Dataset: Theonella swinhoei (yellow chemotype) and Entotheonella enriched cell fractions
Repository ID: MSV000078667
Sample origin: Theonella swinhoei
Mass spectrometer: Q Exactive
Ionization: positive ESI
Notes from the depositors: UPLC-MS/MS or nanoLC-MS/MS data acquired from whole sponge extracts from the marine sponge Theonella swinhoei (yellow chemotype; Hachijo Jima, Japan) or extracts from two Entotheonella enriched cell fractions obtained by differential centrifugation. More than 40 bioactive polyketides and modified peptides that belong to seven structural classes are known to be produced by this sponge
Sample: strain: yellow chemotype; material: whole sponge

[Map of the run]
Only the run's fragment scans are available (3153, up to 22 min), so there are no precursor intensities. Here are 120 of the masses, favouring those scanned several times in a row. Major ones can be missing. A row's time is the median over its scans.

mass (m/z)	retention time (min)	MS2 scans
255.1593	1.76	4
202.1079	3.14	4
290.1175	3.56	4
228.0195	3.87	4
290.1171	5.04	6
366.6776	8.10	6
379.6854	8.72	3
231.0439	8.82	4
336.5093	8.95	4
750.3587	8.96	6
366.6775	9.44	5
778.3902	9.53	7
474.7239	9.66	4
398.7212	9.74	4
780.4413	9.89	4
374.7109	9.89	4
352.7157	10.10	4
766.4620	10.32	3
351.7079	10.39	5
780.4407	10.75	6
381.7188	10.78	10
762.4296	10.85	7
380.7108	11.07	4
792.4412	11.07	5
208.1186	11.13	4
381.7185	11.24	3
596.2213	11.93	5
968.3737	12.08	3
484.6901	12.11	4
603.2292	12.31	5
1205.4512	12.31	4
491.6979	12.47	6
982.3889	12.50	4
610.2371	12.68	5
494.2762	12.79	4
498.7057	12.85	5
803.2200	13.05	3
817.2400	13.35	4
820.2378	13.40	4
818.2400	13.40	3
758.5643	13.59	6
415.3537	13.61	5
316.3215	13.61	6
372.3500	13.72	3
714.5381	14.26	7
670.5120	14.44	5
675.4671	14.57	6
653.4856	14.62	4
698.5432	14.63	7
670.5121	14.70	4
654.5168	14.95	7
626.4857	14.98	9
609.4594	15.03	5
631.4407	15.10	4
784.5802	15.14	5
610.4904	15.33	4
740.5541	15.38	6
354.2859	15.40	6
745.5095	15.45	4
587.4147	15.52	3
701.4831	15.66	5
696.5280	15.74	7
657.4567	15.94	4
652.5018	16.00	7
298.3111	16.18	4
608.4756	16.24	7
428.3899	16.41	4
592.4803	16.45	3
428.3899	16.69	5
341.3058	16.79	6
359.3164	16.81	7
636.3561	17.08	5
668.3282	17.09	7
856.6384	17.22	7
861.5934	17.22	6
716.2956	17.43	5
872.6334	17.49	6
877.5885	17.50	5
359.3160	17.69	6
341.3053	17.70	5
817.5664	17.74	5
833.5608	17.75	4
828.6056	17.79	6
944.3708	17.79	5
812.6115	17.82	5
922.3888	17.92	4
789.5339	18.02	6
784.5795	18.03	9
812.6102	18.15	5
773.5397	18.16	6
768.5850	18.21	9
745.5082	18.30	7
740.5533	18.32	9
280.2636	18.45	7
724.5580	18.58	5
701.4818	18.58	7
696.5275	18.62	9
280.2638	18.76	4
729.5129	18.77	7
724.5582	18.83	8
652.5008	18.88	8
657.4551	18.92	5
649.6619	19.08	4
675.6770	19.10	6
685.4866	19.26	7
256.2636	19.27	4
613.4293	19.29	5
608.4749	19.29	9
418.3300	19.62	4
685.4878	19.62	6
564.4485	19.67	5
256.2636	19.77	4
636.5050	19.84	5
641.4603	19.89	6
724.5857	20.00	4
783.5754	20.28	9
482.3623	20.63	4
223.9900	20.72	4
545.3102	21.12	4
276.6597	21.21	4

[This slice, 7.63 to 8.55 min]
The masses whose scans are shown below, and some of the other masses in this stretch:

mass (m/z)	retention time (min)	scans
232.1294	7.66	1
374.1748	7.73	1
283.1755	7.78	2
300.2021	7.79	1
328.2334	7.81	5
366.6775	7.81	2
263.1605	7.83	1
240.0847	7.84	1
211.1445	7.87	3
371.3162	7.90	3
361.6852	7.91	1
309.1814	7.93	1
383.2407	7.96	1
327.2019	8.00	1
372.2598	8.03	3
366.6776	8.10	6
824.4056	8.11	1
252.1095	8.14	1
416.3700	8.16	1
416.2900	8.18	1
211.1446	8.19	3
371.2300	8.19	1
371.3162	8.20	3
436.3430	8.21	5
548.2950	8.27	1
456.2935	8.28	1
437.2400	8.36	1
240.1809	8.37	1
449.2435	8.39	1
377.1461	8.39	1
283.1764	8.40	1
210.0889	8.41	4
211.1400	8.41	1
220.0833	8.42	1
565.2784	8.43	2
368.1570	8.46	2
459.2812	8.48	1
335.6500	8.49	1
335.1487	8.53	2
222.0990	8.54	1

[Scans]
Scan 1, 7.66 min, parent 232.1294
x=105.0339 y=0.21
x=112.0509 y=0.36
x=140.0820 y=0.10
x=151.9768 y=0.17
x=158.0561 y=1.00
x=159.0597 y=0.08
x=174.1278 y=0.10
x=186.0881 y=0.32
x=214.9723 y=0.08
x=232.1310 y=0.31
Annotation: Neutral losses: C2H6O to 186.0881. Low-mass fragments fit 140.0820 C6H10N3O+, 112.0509 C4H6N3O+.

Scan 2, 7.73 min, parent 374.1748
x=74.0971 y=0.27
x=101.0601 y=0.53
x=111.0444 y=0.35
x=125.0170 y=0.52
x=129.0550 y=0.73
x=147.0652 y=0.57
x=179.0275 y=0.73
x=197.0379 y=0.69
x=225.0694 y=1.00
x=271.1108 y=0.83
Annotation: Low-mass fragments fit 129.0550 C6H9O3+, 111.0444 C6H7O2+, 101.0601 C5H9O2+, 74.0971 C4H12N+.

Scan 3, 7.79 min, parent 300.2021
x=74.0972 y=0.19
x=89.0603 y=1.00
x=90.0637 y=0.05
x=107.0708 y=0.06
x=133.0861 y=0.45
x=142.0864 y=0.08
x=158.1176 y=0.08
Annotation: [M+NH4]+ of C12H26O7, probably Hexaethylene glycol, OCCOCCOCCOCCOCCOCCO. Likely class: Organooxygen compounds.
Chance of each structure for C12H26O7 [M+NH4]+: 89% Hexaethylene glycol, OCCOCCOCCOCCOCCOCCO | 11% something else
Assigned peaks: 89.0603 C4H9O2+ (*CCOCCO) | 107.0708 C4H11O3+ (*OCCOCCO) | 133.0861 C6H13O3+ (*CCOCCOCCO) | 158.1176 C8H16NO2+

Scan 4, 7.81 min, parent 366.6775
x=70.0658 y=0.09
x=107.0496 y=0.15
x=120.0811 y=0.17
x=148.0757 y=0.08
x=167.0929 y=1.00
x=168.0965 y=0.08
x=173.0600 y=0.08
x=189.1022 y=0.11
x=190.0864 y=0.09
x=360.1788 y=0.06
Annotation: Low-mass fragments fit 120.0811 C8H10N+, 107.0496 C7H7O+, 70.0658 C4H8N+. Often a marker: 120.0811 (phenylalanine immonium); isomers are possible.

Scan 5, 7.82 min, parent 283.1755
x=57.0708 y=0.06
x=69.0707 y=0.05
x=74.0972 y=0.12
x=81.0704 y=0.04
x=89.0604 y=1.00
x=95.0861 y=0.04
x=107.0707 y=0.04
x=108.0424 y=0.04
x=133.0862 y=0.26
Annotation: Appears at about the same time as scan 3, and together they fit one molecule, C12H26O7, as [M+NH4]+ there and [M+H]+ here. [M+H]+ of C12H26O7, probably Hexaethylene glycol, OCCOCCOCCOCCOCCOCCO. Likely class: Organooxygen compounds.
Chance of each structure for C12H26O7 [M+H]+: 90% Hexaethylene glycol, OCCOCCOCCOCCOCCOCCO | 10% something else
Assigned peaks: 57.0708 C4H9+ | 69.0707 C5H9+ | 81.0704 C6H9+ | 89.0604 C4H9O2+ (*CCOCCO) | 95.0861 C7H11+ | 107.0707 C4H11O3+ (*OCCOCCO) | 133.0862 C6H13O3+ (*CCOCCOCCO)

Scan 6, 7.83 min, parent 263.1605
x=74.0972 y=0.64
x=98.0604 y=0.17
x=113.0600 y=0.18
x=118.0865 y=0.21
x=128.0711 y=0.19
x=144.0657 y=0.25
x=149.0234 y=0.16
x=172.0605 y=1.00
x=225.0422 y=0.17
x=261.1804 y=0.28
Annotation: Tentative composition C11H23N2O5+.

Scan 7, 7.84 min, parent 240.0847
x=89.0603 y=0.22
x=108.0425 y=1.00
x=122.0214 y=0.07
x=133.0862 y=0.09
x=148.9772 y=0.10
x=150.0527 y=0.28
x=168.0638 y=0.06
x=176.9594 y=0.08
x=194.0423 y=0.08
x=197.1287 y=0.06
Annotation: Tentative composition C9H15NNaO5+.
Assigned peaks: 89.0603 C4H9O2+ | 108.0425 C4H7NNaO+ | 122.0214 C4H5NNaO2+ | 133.0862 C6H13O3+ | 150.0527 C6H9NNaO2+ (loss of C3H6O3) | 168.0638 C6H11NNaO3+ (loss of C3H4O2) | 194.0423 C7H9NNaO4+ (loss of C2H6O)

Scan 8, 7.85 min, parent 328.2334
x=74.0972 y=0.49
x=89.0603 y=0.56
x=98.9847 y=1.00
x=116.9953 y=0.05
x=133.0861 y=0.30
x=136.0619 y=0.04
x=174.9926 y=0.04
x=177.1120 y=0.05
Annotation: Tentative composition C14H34NO7+.
Assigned peaks: 89.0603 C4H9O2+ | 133.0861 C6H13O3+ | 177.1120 C8H17O4+

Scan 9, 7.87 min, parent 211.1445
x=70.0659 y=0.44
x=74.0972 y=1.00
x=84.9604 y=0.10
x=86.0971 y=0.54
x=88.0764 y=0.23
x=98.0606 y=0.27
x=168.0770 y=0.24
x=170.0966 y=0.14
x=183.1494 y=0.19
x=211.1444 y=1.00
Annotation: Likely formula C11H18N2O2 ([M+H]+, ion C11H19N2O2+). Likely class: Carboxylic acids and derivatives.
Chance of each structure for C11H18N2O2 [M+H]+: 17% Cyclo(proline-leucine), CC(C)CC1NC(=O)C2CCCN2C1=O | 83% something else
Assigned peaks: 70.0659 C4H8N+ | 74.0972 C4H12N+ | 86.0971 C5H12N+ | 88.0764 C4H10NO+ | 98.0606 C5H8NO+ | 183.1494 C10H19N2O+ (loss of CO) | 211.1444 C11H19N2O2+ (precursor)

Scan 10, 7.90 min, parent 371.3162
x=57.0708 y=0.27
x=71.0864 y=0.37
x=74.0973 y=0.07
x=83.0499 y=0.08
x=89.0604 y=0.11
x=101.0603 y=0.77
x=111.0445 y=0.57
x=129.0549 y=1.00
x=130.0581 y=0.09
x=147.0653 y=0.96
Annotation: Putatively Di(2-ethylhexyl) adipate (C22H42O4, [M+H]+): CCCCC(CC)COC(=O)CCCCC(=O)OCC(CC)CCCC. (Lipids and lipid-like molecules > Fatty Acyls).
Assigned peaks: 57.0708 C4H9+ (*CCCC) | 71.0864 C5H11+ | 83.0499 C5H7O+ | 101.0603 C5H9O2+ | 111.0445 C6H7O2+ | 129.0549 C6H9O3+ | 147.0653 C6H11O4+

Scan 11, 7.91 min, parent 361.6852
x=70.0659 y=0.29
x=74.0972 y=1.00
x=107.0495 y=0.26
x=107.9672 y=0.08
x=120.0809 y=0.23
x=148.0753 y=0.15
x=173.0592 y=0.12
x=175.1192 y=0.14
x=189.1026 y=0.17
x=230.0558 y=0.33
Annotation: Low-mass fragments fit 120.0809 C8H10N+, 107.0495 C7H7O+, 74.0972 C4H12N+, 70.0659 C4H8N+. Often a marker: 120.0809 (phenylalanine immonium), 70.0659 (proline immonium); isomers are possible.

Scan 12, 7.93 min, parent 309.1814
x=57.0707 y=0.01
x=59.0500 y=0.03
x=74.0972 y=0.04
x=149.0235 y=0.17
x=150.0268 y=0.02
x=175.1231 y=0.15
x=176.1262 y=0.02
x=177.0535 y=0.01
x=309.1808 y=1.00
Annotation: Tentative composition C16H25N2O4+.
Assigned peaks: 57.0707 C4H9+ | 59.0500 C3H7O+ | 74.0972 C4H12N+ | 149.0235 C8H5O3+ | 175.1231 C11H15N2+ | 309.1808 C16H25N2O4+ (precursor)

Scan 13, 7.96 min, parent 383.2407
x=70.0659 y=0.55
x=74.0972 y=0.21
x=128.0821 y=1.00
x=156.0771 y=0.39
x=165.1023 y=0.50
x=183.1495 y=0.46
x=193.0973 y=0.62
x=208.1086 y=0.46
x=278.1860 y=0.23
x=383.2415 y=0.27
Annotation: Low-mass fragments fit 156.0771 C6H10N3O2+, 128.0821 C5H10N3O+, 74.0972 C4H12N+, 70.0659 C4H8N+. Often a marker: 70.0659 (proline immonium); isomers are possible. Ranked ion formulas (unconfirmed): C17H31N6O4+, score 0.26.

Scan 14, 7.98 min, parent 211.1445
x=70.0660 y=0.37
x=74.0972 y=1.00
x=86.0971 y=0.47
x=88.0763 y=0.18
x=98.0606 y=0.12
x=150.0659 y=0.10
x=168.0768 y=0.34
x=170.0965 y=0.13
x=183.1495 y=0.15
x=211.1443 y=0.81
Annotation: Likely formula C11H18N2O2 ([M+H]+, ion C11H19N2O2+). Likely class: Carboxylic acids and derivatives.
Chance of each structure for C11H18N2O2 [M+H]+: 17% Cyclo(proline-leucine), CC(C)CC1NC(=O)C2CCCN2C1=O | 83% something else
Assigned peaks: 70.0660 C4H8N+ | 74.0972 C4H12N+ | 86.0971 C5H12N+ | 88.0763 C4H10NO+ | 98.0606 C5H8NO+ | 183.1495 C10H19N2O+ (loss of CO) | 211.1443 C11H19N2O2+ (precursor)

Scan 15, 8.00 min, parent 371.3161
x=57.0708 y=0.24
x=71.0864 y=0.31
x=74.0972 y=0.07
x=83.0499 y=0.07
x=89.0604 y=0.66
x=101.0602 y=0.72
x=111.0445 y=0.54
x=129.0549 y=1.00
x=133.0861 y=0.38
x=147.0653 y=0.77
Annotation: Tentative: Di(2-ethylhexyl) adipate (C22H42O4, [M+H]+), CCCCC(CC)COC(=O)CCCCC(=O)OCC(CC)CCCC, or a close isomer. Compound class: Lipids and lipid-like molecules / Fatty Acyls.
Assigned peaks: 57.0708 C4H9+ | 71.0864 C5H11+ | 83.0499 C5H7O+ | 101.0602 C5H9O2+ | 111.0445 C6H7O2+ | 129.0549 C6H9O3+ | 147.0653 C6H11O4+

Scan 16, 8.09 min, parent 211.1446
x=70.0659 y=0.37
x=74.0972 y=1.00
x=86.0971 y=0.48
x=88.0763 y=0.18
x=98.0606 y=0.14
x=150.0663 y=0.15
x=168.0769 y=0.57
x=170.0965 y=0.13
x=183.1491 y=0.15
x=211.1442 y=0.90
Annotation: Likely formula C11H18N2O2 ([M+H]+, ion C11H19N2O2+). Likely class: Carboxylic acids and derivatives.
Assigned peaks: 70.0659 C4H8N+ | 74.0972 C4H12N+ | 86.0971 C5H12N+ | 88.0763 C4H10NO+ | 98.0606 C5H8NO+ | 183.1491 C10H19N2O+ (loss of CO) | 211.1442 C11H19N2O2+ (precursor)

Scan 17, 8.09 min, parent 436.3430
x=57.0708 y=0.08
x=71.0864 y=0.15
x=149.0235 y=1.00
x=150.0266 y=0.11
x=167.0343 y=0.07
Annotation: Likely formula C26H42O4 ([M+NH4]+, ion C26H46NO4+). Likely class: Benzene and substituted derivatives.
Assigned peaks: 57.0708 C4H9+ | 71.0864 C5H11+ | 149.0235 C8H5O3+ | 167.0343 C8H7O4+

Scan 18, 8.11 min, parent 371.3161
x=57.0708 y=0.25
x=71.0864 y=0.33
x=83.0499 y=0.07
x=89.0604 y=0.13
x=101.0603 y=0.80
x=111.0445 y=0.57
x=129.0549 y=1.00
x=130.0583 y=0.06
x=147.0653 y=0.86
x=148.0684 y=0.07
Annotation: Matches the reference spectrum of Di(2-ethylhexyl) adipate. Formula C22H42O4, ion [M+H]+, structure O=C(CCCCC(=O)OCC(CC)CCCC)OCC(CC)CCCC. Isomers are not excluded. Belongs to Lipids and lipid-like molecules / Fatty Acyls.
Assigned peaks: 57.0708 C4H9+ (*CCCC) | 71.0864 C5H11+ | 83.0499 C5H7O+ | 101.0603 C5H9O2+ | 111.0445 C6H7O2+ | 129.0549 C6H9O3+ | 147.0653 C6H11O4+

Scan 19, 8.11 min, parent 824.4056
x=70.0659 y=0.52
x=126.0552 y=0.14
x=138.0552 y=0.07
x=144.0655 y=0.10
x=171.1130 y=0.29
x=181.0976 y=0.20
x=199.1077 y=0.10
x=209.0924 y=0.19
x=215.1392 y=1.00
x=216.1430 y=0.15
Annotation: Low-mass fragments fit 144.0655 C6H10NO3+, 138.0552 C7H8NO2+, 126.0552 C6H8NO2+, 70.0659 C4H8N+. Often a marker: 70.0659 (proline immonium); isomers are possible.

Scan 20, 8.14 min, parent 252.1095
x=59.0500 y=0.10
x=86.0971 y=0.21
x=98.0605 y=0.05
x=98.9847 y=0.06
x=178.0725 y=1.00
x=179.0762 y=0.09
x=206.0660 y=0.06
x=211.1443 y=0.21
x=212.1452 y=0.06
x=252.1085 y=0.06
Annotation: Tentative composition C10H14N5O3+. This spectrum alone may not be enough to confirm it.
Chance of each structure for C10H13N5O3 [M+H]+: 29% Deoxyadenosine, Nc1ncnc2c1ncn2C1CC(O)C(CO)O1 | 71% something else
Assigned peaks: 59.0500 C3H7O+ | 98.0605 C5H8NO+ | 178.0725 C7H8N5O+ (loss of C3H6O2) | 252.1085 C10H14N5O3+ (precursor)

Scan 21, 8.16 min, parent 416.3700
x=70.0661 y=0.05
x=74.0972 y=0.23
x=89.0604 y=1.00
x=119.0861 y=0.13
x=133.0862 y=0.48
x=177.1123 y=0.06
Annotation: Low-mass fragments fit 133.0862 C6H13O3+, 119.0861 C9H11+, 89.0604 C4H9O2+, 74.0972 C4H12N+. Often a marker: 133.0862 (polyethylene glycol unit), 89.0604 (polyethylene glycol unit); isomers are possible.

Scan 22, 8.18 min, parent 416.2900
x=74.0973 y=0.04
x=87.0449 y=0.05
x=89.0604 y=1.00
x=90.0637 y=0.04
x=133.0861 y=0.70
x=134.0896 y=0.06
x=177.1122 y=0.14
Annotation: Low-mass fragments fit 133.0861 C6H13O3+, 89.0604 C4H9O2+. Often a marker: 133.0861 (polyethylene glycol unit), 89.0604 (polyethylene glycol unit); isomers are possible.

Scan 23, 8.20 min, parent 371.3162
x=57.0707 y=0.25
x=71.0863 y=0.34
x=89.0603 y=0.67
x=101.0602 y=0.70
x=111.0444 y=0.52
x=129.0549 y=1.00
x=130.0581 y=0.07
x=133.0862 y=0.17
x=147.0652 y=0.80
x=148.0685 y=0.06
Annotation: C22H42O4, [M+H]+: Di(2-ethylhexyl) adipate or an isomer (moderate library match). CCCCC(CC)COC(=O)CCCCC(=O)OCC(CC)CCCC. Belongs to Fatty Acyls.
Assigned peaks: 57.0707 C4H9+ | 71.0863 C5H11+ | 101.0602 C5H9O2+ | 111.0444 C6H7O2+ | 129.0549 C6H9O3+ | 147.0652 C6H11O4+

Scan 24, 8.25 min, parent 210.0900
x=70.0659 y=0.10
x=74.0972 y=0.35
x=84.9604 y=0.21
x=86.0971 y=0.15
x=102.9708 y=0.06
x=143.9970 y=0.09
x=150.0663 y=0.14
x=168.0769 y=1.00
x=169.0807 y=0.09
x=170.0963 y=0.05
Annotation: Low-mass fragments fit 170.0963 C12H12N+, 86.0971 C5H12N+, 74.0972 C4H12N+, 70.0659 C4H8N+.

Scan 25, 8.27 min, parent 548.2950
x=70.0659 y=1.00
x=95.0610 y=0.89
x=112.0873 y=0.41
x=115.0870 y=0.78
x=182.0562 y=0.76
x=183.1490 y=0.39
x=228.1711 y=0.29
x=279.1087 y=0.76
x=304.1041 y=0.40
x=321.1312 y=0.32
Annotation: Low-mass fragments fit 115.0870 C5H11N2O+, 112.0873 C5H10N3+, 95.0610 C5H7N2+, 70.0659 C4H8N+. Often a marker: 70.0659 (proline immonium); isomers are possible.

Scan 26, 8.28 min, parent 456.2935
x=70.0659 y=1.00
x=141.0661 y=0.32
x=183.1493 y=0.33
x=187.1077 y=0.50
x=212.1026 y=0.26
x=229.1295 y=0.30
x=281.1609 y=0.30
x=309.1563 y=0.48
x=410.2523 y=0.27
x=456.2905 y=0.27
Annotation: Likely formula C20H37N7O5 ([M+H]+, ion C20H38N7O5+). Likely class: Polypeptides.
Assigned peaks: 70.0659 C4H8N+ | 141.0661 C6H9N2O2+ | 183.1493 C10H19N2O+ | 187.1077 C8H15N2O3+ | 212.1026 C7H12N6O2+• | 229.1295 C9H17N4O3+ | 281.1609 C13H21N4O3+ | 309.1563 C14H21N4O4+ | 410.2523 C18H32N7O4+ (loss of C2H6O) | 456.2905 C20H38N7O5+ (precursor)

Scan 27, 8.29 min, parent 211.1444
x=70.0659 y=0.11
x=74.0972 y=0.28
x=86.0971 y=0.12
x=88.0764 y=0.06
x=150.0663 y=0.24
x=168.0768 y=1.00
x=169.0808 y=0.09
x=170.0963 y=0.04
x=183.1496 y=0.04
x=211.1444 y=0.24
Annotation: Likely formula C11H18N2O2 ([M+H]+, ion C11H19N2O2+).

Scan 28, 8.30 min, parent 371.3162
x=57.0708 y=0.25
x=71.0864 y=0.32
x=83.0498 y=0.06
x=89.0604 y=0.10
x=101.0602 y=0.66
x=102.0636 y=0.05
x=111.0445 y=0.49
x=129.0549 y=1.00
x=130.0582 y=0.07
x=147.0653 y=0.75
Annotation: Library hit: Di(2-ethylhexyl) adipate; C22H42O4; [M+H]+; CCCCC(CC)COC(=O)CCCCC(=O)OCC(CC)CCCC. No standard was run, so an isomer is possible. Compound class: Fatty Acyls.
Assigned peaks: 57.0708 C4H9+ (*CCCC) | 71.0864 C5H11+ | 83.0498 C5H7O+ | 101.0602 C5H9O2+ | 111.0445 C6H7O2+ | 129.0549 C6H9O3+ | 147.0653 C6H11O4+

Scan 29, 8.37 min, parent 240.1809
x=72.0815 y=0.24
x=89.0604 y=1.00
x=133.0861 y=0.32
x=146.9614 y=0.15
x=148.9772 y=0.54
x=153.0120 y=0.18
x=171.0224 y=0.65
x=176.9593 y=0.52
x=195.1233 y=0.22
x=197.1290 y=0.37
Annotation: Tentative composition C10H26NO5+. Much of the strong signal is not assigned to this ion.

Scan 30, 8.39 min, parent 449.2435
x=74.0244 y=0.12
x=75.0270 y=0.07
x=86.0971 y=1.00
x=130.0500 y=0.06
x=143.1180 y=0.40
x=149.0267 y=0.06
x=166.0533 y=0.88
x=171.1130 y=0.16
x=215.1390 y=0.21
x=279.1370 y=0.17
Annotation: Likely formula C19H36N4O6S ([M+H]+, ion C19H37N4O6S+). Likely class: Polypeptides.
Chance of each structure for C19H36N4O6S [M+H]+: 8% CC(C)CC(N)C(=O)NCC(=O)NC(CC(C)C)C(=O)NC(CCS(C)=O)C(=O)O (in silico) | 3% CCC(C)C(N)C(=O)NCC(=O)NC(CC(C)C)C(=O)NC(CCS(C)=O)C(=O)O (in silico) | 89% something else
Assigned peaks: 74.0244 C2H4NO2+ | 75.0270 C3H7S+ | 86.0971 C5H12N+ | 130.0500 C5H8NO3+ | 143.1180 C7H15N2O+ | 149.0267 C5H9O3S+ | 166.0533 C5H12NO3S+ | 171.1130 C8H15N2O2+ | 215.1390 C10H19N2O3+

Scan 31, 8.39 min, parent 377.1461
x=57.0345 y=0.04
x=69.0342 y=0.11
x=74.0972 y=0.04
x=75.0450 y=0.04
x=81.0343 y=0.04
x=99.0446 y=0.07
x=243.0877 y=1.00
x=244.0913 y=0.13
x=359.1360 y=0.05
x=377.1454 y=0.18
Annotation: Level 2: Riboflavin | C17H20N4O6 | [M+H]+ | Cc1cc2nc3c(=O)[nH]c(=O)nc-3n(CC(O)C(O)C(O)CO)c2cc1C. Compound class: Organoheterocyclic compounds > Pteridines and derivatives.
Assigned peaks: 57.0345 C3H5O+ | 69.0342 C4H5O+ | 75.0450 C3H7O2+ | 81.0343 C5H5O+ | 99.0446 C5H7O2+ | 359.1360 C17H19N4O5+ (loss of H2O) | 377.1454 C17H21N4O6+ (precursor)

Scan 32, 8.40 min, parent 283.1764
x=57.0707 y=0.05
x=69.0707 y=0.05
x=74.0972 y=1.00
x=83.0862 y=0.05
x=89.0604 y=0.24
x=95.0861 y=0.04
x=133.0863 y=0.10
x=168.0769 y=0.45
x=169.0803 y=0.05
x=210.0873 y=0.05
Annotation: Low-mass fragments fit 168.0769 C7H10N3O2+, 133.0863 C6H13O3+, 89.0604 C4H9O2+, 74.0972 C4H12N+, 69.0707 C5H9+. Often a marker: 89.0604 (polyethylene glycol unit); isomers are possible. Ranked ion formulas (unconfirmed): C13H23N4O3+, score 0.13.

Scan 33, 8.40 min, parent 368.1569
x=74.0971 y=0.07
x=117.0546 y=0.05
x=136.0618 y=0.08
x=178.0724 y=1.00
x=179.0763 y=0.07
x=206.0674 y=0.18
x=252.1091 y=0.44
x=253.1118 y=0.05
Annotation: Likely formula C15H21N5O6 ([M+H]+, ion C15H22N5O6+). Likely class: Purine nucleosides.
Assigned peaks: 74.0971 C4H12N+ | 117.0546 C5H9O3+ | 252.1091 C10H14N5O3+

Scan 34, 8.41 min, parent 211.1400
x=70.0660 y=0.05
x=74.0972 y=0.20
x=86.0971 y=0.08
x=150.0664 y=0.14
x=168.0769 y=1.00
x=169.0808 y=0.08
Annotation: No annotation.

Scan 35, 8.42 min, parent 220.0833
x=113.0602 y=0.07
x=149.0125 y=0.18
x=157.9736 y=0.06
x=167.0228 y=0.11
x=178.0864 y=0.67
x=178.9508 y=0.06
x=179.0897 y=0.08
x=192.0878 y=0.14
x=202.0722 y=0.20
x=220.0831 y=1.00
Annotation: Tentative composition C9H10N5O2+.
Assigned peaks: 178.0864 C8H10N4O+• | 192.0878 C8H10N5O+ (loss of CO) | 202.0722 C9H8N5O+ (loss of H2O) | 220.0831 C9H10N5O2+ (precursor)

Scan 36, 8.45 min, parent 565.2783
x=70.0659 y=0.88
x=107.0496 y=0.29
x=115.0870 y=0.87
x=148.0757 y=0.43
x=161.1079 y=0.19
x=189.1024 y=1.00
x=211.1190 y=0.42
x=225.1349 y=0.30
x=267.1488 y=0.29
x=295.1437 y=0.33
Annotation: [M+H]+ of C29H36N6O6; a weak lead is NC(=O)C1CCCN1C(=O)C(CNC(=O)CC1NC(Cc2ccccc2)C(=O)NC1Cc1ccc(O)cc1)NC=O or something close to it. Likely class: Carboxylic acids and derivatives.
Chance of each structure for C29H36N6O6 [M+H]+: 35% NC(=O)C1CCCN1C(=O)C(CNC(=O)CC1NC(Cc2ccccc2)C(=O)NC1Cc1ccc(O)cc1)NC=O | 11% NC(=O)C1CCCN1C(=O)C(CNC(=O)C=CC(Cc1ccc(O)cc1)NC(=O)C(N)Cc1ccccc1)NC=O | 7% NCC(NC=O)C(=O)NC(Cc1ccccc1)C(=O)NC(C=CC(=O)N1CCCC1C(N)=O)Cc1ccc(O)cc1 | 47% something else
Assigned peaks: 70.0659 C4H8N+ | 107.0496 C7H7O+ | 115.0870 C5H11N2O+ | 148.0757 C9H10NO+ | 161.1079 C10H13N2+ | 189.1024 C11H13N2O+ | 267.1488 C15H17N5+•

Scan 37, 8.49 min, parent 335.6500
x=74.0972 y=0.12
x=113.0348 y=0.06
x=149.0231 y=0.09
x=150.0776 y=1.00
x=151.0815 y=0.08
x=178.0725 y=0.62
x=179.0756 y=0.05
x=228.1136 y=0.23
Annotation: Low-mass fragments fit 113.0348 C4H5N2O2+, 74.0972 C4H12N+.

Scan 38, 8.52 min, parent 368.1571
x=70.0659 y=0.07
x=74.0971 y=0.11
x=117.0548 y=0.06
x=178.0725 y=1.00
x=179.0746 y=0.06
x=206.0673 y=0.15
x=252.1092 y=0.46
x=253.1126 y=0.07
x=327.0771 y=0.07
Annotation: Likely formula C15H21N5O6 ([M+H]+, ion C15H22N5O6+). Likely class: Purine nucleosides.
Assigned peaks: 70.0659 C4H8N+ | 74.0971 C4H12N+ | 117.0548 C5H9O3+ | 252.1092 C10H14N5O3+

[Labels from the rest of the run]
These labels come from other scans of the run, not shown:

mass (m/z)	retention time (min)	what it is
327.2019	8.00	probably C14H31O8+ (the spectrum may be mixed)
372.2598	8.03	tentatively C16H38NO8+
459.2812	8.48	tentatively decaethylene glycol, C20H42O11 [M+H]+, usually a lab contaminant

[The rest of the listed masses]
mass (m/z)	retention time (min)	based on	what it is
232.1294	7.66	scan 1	unknown
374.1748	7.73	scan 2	unknown
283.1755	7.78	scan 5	likely Hexaethylene glycol, C12H26O7 [M+H]+, usually a lab contaminant
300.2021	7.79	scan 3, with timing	probably [M+NH4]+ of the molecule that gives 283.1755 (likely Hexaethylene glycol), usually a lab contaminant
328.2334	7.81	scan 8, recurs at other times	tentatively C14H34NO7+ (perhaps background, or a peak's tail)
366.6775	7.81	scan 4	unknown
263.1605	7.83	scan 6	tentatively C11H23N2O5+
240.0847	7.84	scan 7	tentatively C9H15NNaO5+
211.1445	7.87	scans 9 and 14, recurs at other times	probably C11H18N2O2 [M+H]+ (perhaps background, or a peak's tail)
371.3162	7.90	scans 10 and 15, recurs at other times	putatively Di(2-ethylhexyl) adipate, C22H42O4 [M+H]+, usually a lab contaminant (perhaps background, or a peak's tail)
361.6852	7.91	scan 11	unknown
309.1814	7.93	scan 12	tentatively C16H25N2O4+
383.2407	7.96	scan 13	unknown
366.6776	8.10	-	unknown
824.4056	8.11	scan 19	unknown
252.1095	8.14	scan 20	tentatively C10H14N5O3+
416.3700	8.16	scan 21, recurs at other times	unknown (perhaps background, or a peak's tail)
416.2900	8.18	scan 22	unknown
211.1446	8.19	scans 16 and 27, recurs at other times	probably C11H18N2O2 [M+H]+ (perhaps background, or a peak's tail)
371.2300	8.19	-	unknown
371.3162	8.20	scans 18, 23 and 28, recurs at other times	putatively Di(2-ethylhexyl) adipate, C22H42O4 [M+H]+, usually a lab contaminant (perhaps background, or a peak's tail)
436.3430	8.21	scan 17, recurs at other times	probably C26H42O4 [M+NH4]+ (perhaps background, or a peak's tail)
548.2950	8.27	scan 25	unknown
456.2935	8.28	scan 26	probably C20H37N7O5 [M+H]+
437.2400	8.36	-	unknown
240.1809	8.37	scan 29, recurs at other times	tentatively C10H26NO5+ (the spectrum may be mixed) (perhaps background, or a peak's tail)
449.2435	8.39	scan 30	probably C19H36N4O6S [M+H]+
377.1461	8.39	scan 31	putatively Riboflavin, C17H20N4O6 [M+H]+
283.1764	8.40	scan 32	unknown
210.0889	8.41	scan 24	unknown
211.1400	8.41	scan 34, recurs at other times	unknown (perhaps background, or a peak's tail)
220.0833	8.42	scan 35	tentatively C9H10N5O2+
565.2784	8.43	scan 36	tentatively NC(=O)C1CCCN1C(=O)C(CNC(=O)CC1NC(Cc2ccccc2)C(=O)NC1Cc1ccc(O)cc1)NC=O or an isomer, C29H36N6O6 [M+H]+
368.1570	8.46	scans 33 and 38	probably C15H21N5O6 [M+H]+
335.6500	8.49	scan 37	unknown
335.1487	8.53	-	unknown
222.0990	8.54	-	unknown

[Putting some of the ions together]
- At 7.78 min, 2 masses probably come from one molecule, likely Hexaethylene glycol (C12H26O7), usually a lab contaminant: 283.1755 [M+H]+ and 300.2021 [M+NH4]+.